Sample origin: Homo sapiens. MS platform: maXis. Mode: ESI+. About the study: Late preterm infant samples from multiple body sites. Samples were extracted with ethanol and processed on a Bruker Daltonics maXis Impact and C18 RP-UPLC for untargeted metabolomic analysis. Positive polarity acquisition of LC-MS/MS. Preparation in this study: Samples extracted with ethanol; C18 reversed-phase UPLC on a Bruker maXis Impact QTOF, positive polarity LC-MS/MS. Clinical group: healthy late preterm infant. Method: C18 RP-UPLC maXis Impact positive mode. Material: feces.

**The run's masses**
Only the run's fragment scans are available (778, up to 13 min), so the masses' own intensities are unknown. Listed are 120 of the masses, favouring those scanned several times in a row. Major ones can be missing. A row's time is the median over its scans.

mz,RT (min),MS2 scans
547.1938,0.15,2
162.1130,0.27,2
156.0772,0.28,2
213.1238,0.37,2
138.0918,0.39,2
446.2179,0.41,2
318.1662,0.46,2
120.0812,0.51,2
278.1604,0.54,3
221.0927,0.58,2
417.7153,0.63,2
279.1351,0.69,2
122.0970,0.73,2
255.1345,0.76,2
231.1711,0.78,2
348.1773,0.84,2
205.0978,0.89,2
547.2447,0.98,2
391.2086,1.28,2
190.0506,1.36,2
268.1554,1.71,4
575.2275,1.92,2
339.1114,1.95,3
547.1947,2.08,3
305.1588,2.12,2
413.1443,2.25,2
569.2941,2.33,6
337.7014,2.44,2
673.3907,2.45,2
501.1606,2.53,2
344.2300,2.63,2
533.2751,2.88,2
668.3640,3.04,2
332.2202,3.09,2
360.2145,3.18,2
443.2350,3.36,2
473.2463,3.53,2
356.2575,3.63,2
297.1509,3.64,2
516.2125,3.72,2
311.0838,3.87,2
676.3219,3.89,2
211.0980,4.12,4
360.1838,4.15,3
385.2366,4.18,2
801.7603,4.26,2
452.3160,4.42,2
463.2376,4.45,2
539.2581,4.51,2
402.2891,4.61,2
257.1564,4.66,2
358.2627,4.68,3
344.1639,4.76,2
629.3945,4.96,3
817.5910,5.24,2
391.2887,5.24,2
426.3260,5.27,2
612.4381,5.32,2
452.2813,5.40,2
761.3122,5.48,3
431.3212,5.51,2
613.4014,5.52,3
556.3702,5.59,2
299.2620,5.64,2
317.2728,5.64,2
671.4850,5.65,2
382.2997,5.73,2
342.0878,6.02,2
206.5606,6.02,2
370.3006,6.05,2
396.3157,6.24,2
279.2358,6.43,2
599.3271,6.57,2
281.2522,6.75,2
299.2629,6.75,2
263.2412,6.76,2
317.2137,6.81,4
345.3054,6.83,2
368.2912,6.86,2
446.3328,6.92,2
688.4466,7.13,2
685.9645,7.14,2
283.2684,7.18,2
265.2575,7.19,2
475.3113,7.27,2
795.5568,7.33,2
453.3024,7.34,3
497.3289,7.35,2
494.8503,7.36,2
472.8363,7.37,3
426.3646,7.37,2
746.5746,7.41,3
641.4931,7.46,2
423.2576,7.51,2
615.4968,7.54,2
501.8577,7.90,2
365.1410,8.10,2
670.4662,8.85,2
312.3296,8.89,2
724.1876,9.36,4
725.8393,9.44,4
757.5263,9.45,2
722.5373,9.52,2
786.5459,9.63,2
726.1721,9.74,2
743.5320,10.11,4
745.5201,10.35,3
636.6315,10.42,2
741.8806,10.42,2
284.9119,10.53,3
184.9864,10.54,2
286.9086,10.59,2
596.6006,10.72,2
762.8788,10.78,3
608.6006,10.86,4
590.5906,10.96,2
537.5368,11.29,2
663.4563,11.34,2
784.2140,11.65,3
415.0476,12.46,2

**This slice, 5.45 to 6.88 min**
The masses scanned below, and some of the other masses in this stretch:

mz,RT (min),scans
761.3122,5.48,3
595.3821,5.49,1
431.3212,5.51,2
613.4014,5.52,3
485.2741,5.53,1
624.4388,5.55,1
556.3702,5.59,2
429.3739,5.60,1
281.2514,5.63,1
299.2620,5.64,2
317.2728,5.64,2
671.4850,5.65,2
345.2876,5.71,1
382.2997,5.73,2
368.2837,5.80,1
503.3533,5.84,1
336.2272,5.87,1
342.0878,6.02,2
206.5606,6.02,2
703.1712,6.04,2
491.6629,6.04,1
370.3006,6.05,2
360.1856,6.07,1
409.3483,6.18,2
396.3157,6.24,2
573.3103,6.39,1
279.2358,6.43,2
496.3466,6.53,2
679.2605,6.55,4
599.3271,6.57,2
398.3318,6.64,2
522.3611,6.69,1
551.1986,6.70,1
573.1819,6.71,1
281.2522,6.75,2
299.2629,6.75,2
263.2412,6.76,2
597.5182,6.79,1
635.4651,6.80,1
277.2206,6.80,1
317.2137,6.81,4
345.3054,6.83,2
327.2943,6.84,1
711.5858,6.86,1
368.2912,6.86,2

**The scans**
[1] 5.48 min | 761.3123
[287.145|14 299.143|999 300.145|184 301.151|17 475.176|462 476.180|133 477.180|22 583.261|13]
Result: Tentatively Bilirubin glucuronide, C=CC1=C(C)C(=Cc2[nH]c(Cc3[nH]c(C=C4NC(=O)C(C)=C4C=C)c(C)c3CCC(=O)O)c(CCC(=O)OC3OC(C(=O)O)C(O)C(O)C3O)c2C)NC1=O or a related isomer (C39H44N4O12, [M+H]+). Likely class: Tetrapyrroles and derivatives.
Candidates for C39H44N4O12 [M+H]+, with the chance of each: Bilirubin glucuronide, C=CC1=C(C)C(=Cc2[nH]c(Cc3[nH]c(C=C4NC(=O)C(C)=C4C=C)c(C)c3CCC(=O)O)c(CCC(=O)OC3OC(C(=O)O)C(O)C(O)C3O)c2C)NC1=O: 0.23; mono(glucosyluronic acid)bilirubin, C=CC1=C(C)C(=Cc2[nH]c(Cc3[nH]c(C=C4NC(=O)C(C)=C4C=C)c(C)c3CCC(=O)OC3OC(C(=O)O)C(O)C(O)C3O)c(CCC(=O)O)c2C)NC1=O: 0.21; C=CC1=C(C)C(=Cc2[nH]c(Cc3[nH]c(C=C4NC(=O)C(C)=C4C=C)c(C)c3CCC(=O)O)c(CCC(=O)OC3C(O)C(O)OC(C(=O)O)C3O)c2C)NC1=O: 0.03; C=CC1=C(C)C(=Cc2[nH]c(Cc3[nH]c(C=C4NC(=O)C(C)=C4C=C)c(C)c3CCC(=O)O)c(CCC(=O)OC3C(O)OC(C(=O)O)C(O)C3O)c2C)NC1=O: 0.03; not listed: 0.50

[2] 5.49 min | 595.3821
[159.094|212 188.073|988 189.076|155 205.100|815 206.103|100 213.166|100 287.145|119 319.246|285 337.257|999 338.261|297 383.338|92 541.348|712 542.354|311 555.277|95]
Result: [M+H]+ of C35H50N2O6; best candidate, uncertain: Trp-CA, CC(CCC(=O)NC(Cc1c[nH]c2ccccc12)C(=O)O)C1CCC2C3C(O)CC4CC(O)CCC4(C)C3CC(O)C12C. Likely class: Steroids and steroid derivatives.
Peaks: 159.094 C10H11N2+; 188.073 C11H10NO2+; 205.100 C11H13N2O2+; 213.166 C16H21+; 287.145 C21H19O+; 319.246 C24H31+; 337.257 C24H33O+; 541.348 C35H45N2O3+
Candidates for C35H50N2O6 [M+H]+, with the chance of each: Trp-CA, CC(CCC(=O)NC(Cc1c[nH]c2ccccc12)C(=O)O)C1CCC2C3C(O)CC4CC(O)CCC4(C)C3CC(O)C12C: 0.69; not listed: 0.31

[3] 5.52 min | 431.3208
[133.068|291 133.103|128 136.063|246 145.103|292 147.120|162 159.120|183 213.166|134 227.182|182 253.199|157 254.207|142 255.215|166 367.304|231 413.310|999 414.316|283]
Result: Likely CC(CCCC(CO)C(=O)O)C1CCC2C3C(O)CC4CC(O)CCC4(C)C3CC(O)C12C or a close isomer (C27H46O6, [M+H-2H2O]+). Likely class: Steroids and steroid derivatives.
Peaks: 133.103 C10H13+; 145.103 C11H13+; 213.166 C16H21+; 227.182 C17H23+; 367.304 C26H39O+; 413.310 C27H41O3+
Candidates for C27H46O6 [M+H-2H2O]+, with the chance of each: CC(CCCC(CO)C(=O)O)C1CCC2C3C(O)CC4CC(O)CCC4(C)C3CC(O)C12C: 0.31; CC(CCC(O)C(C)C(=O)O)C1CCC2C3C(O)CC4CC(O)CCC4(C)C3CC(O)C12C: 0.07; CC(CC(O)CC(C)C1CCC2C3C(O)CC4CC(O)CCC4(C)C3CC(O)C12C)C(=O)O: 0.04; not listed: 0.58

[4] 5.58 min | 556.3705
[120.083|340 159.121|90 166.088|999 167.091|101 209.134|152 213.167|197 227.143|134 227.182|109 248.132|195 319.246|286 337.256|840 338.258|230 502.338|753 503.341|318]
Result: Likely Phe-CA, CC(CCC(=O)NC(Cc1ccccc1)C(=O)O)C1CCC2C3C(O)CC4CC(O)CCC4(C)C3CC(O)C12C (C33H49NO6, [M+H]+). Likely class: Steroids and steroid derivatives.
Peaks: 166.088 C9H12NO2+; 209.134 C16H17+; 227.143 C16H19O+; 227.182 C17H23+; 319.246 C24H31+; 337.256 C24H33O+; 502.338 C33H44NO3+
Candidates for C33H49NO6 [M+H]+, with the chance of each: Phe-CA, CC(CCC(=O)NC(Cc1ccccc1)C(=O)O)C1CCC2C3C(O)CC4CC(O)CCC4(C)C3CC(O)C12C: 0.79; not listed: 0.21

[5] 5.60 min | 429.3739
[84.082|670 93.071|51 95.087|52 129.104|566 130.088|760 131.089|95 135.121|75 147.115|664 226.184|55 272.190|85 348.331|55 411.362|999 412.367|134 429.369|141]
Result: Tentatively 6-amino-2-(12-hydroxyoctadecanoylamino)hexanoic acid, CCCCCCC(O)CCCCCCCCCCC(=O)NC(CCCCN)C(=O)O or a related isomer (C24H48N2O4, [M+H]+). Likely class: Carboxylic acids and derivatives.
Peaks: 84.082 C5H10N+; 93.071 C7H9+; 95.087 C7H11+; 129.104 C6H13N2O+; 130.088 C6H12NO2+; 147.115 C6H15N2O2+; 348.331 C23H42NO+; 411.362 C24H47N2O3+; 429.369 C24H49N2O4+ precursor
Candidates for C24H48N2O4 [M+H]+, with the chance of each: 6-amino-2-(12-hydroxyoctadecanoylamino)hexanoic acid, CCCCCCC(O)CCCCCCCCCCC(=O)NC(CCCCN)C(=O)O: 0.26; CCCCCCC(O)CCCCCCCCCCC(=O)NCCCCC(N)C(=O)O (in silico): 0.03; not listed: 0.71

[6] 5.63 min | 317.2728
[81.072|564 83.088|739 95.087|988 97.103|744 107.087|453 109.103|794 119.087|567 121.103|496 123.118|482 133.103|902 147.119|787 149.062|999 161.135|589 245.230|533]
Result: Composition C18H37O4+; not identified further. Much of the strong signal is not assigned to this ion.

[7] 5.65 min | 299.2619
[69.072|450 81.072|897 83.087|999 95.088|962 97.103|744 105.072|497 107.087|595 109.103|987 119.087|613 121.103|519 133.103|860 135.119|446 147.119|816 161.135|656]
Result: Tentative composition C18H35O3+. A better scan would help confirm this.
Peaks: 83.087 C6H11+; 97.103 C7H13+; 105.072 C8H9+; 107.087 C8H11+; 109.103 C8H13+; 119.087 C9H11+; 121.103 C9H13+; 133.103 C10H13+

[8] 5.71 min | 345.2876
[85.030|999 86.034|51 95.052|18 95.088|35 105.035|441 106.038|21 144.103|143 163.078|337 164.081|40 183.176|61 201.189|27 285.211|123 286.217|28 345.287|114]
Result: Fragments with one fitting formula: 85.030 C4H5O2+. Tentative formulas, best first: C17H37N4O3+ 0.20.

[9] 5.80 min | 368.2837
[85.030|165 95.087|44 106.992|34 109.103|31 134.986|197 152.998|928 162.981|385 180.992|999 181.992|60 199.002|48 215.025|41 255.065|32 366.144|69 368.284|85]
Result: Tentative composition C21H38NO4+. Much of the strong signal is not assigned to this ion.

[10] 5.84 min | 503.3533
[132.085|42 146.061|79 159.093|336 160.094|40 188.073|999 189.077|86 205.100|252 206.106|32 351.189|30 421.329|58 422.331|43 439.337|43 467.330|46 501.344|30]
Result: Tentative formulas, best first: C26H51N2O5S+ 0.45.

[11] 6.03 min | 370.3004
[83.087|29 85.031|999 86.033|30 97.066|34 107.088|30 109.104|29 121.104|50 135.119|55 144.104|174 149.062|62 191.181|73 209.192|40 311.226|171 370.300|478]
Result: Losses from the precursor: C3H9N to 311.226. Fragments with one fitting formula: 135.119 C10H15+.

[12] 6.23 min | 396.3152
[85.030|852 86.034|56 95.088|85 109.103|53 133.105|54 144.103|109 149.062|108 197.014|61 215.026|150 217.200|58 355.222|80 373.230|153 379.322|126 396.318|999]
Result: Fragments with one fitting formula: 109.103 C8H13+.

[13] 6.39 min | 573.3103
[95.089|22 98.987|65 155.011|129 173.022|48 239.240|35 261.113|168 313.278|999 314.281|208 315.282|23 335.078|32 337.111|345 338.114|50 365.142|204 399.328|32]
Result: Probably LPI 16:0, C25H49O12P, as [M+H]+.
Peaks: 155.011 C3H8O5P+; 173.022 C3H10O6P+; 313.278 C19H37O3+

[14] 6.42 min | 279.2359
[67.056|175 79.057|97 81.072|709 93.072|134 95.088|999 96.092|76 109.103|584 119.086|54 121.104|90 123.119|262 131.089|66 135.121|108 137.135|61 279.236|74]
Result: Fragments with one fitting formula: 67.056 C5H7+.

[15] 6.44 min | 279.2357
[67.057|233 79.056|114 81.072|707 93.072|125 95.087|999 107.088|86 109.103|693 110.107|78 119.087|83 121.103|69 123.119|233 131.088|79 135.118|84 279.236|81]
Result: Probably FA 18:3, C18H30O2, as [M+H]+.
Peaks: 79.056 C6H7+; 81.072 C6H9+; 95.087 C7H11+; 109.103 C8H13+; 119.087 C9H11+; 121.103 C9H13+; 123.119 C9H15+; 135.118 C10H15+; 279.236 C18H31O2+ precursor

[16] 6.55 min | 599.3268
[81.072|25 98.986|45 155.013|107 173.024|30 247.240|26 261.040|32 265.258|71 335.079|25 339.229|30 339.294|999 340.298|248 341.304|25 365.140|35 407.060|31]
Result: Tentative composition C27H52O12P+. A better scan would help confirm this.

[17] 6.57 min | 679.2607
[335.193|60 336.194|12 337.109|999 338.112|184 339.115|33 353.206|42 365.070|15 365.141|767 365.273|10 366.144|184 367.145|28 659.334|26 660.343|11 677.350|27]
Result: Tentative formulas, best first: C26H48O18P+ 0.15.

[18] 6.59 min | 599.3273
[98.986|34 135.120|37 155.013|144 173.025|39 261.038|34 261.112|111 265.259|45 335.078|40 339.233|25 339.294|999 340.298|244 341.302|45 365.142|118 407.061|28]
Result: C27H52O12P+; most likely C27H51O12P as [M+H]+. No structure assigned. Likely class: Glycerophospholipids.
Peaks: 335.078 C9H20O11P+; 339.294 C21H39O3+

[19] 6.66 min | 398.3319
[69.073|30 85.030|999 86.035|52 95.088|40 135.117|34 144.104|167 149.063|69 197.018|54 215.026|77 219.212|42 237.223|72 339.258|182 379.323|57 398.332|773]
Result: Tentative composition C23H44NO4+. Likely class: Fatty Acyls. A better scan would help confirm this.
Peaks: 85.030 C4H5O2+; 144.104 C7H14NO2+; 219.212 C16H27+; 237.223 C16H29O+; 398.332 C23H44NO4+ precursor

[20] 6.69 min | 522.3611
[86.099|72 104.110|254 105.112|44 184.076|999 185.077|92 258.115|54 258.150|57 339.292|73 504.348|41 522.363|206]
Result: Composition C26H53NO7P+; not identified further. Likely class: Glycerophospholipids.
Peaks: 339.292 C21H39O3+; 504.348 C26H51NO6P+; 522.363 C26H53NO7P+ precursor

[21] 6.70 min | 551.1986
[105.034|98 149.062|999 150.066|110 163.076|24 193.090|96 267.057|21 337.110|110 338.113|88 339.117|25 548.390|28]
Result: Tentative composition C30H31O10+. A better scan would help confirm this. Much of the strong signal is not assigned to this ion.

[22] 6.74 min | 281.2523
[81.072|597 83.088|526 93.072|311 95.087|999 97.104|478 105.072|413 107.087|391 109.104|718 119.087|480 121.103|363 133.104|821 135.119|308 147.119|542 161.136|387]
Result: No annotation.

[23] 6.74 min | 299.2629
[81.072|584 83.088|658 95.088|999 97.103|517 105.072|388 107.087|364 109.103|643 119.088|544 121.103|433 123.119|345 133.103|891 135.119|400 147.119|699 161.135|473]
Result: Not annotated.

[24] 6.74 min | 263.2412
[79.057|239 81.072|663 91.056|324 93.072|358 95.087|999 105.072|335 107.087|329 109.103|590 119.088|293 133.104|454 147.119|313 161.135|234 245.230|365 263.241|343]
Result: Losses from the precursor: H2O to 245.230.

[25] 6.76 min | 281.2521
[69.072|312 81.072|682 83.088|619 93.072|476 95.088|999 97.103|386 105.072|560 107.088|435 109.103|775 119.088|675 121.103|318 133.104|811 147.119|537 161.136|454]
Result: No annotation.

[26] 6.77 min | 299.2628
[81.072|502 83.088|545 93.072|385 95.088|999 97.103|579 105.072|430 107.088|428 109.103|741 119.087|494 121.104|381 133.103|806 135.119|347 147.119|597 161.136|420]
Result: No confident match or formula.

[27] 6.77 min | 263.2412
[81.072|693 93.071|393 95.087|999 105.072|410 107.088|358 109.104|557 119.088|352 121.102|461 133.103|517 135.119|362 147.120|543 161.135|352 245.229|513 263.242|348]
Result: Fragments with one fitting formula: 133.103 C10H13+.

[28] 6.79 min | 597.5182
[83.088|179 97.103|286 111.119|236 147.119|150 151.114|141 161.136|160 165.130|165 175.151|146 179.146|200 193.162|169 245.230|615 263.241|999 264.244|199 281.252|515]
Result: Fragments with one fitting formula: 151.114 C10H15O+, 111.119 C8H15+, 97.103 C7H13+.

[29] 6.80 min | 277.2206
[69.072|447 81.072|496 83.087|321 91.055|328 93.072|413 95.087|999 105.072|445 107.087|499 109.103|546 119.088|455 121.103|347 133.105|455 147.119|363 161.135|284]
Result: No annotation.

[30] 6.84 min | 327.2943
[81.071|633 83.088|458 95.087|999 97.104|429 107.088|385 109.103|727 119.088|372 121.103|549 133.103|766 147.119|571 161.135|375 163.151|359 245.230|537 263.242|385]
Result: Fragments with one fitting formula: 95.087 C7H11+, 81.071 C6H9+.

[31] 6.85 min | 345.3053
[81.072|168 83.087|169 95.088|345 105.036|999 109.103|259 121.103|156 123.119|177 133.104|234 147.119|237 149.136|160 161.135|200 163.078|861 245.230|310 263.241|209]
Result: Fragments with one fitting formula: 123.119 C9H15+, 109.103 C8H13+.

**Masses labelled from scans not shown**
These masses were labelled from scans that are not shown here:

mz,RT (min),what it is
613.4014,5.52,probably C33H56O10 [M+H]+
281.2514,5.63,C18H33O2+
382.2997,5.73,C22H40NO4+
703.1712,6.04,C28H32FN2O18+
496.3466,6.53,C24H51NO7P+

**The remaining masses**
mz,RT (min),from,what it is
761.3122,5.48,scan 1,"tentatively Bilirubin glucuronide or an isomer, C39H44N4O12 [M+H]+"
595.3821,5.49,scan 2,"tentatively Trp-CA, C35H50N2O6 [M+H]+"
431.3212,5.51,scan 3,"likely CC(CCCC(CO)C(=O)O)C1CCC2C3C(O)CC4CC(O)CCC4(C)C3CC(O)C12C or an isomer, C27H46O6 [M+H-2H2O]+"
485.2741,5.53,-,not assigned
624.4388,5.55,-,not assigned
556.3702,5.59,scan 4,"likely Phe-CA, C33H49NO6 [M+H]+"
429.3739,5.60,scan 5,"tentatively 6-amino-2-(12-hydroxyoctadecanoylamino)hexanoic acid or an isomer, C24H48N2O4 [M+H]+"
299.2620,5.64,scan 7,tentatively C18H35O3+
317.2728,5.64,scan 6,probably C18H37O4+ (the spectrum may be mixed)
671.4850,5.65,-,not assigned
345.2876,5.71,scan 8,not assigned
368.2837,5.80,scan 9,tentatively C21H38NO4+ (the spectrum may be mixed)
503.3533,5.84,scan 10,not assigned
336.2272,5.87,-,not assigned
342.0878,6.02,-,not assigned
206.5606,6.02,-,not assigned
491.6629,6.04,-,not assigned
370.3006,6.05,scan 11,not assigned
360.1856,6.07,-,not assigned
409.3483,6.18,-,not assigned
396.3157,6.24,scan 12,not assigned
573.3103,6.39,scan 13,"likely LPI 16:0, C25H49O12P [M+H]+"
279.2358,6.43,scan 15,"likely FA 18:3, C18H30O2 [M+H]+"
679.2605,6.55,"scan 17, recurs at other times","not assigned (perhaps background, or a peak's tail)"
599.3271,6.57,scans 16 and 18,probably C27H51O12P [M+H]+
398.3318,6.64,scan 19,tentatively C23H44NO4+
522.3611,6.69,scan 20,C26H53NO7P+
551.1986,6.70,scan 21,tentatively C30H31O10+ (the spectrum may be mixed)
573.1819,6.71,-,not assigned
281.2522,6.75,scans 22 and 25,not assigned
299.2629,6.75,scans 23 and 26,not assigned
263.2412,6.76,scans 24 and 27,not assigned
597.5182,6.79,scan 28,not assigned
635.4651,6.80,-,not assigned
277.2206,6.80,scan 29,not assigned
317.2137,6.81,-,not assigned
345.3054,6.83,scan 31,not assigned
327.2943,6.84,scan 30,not assigned
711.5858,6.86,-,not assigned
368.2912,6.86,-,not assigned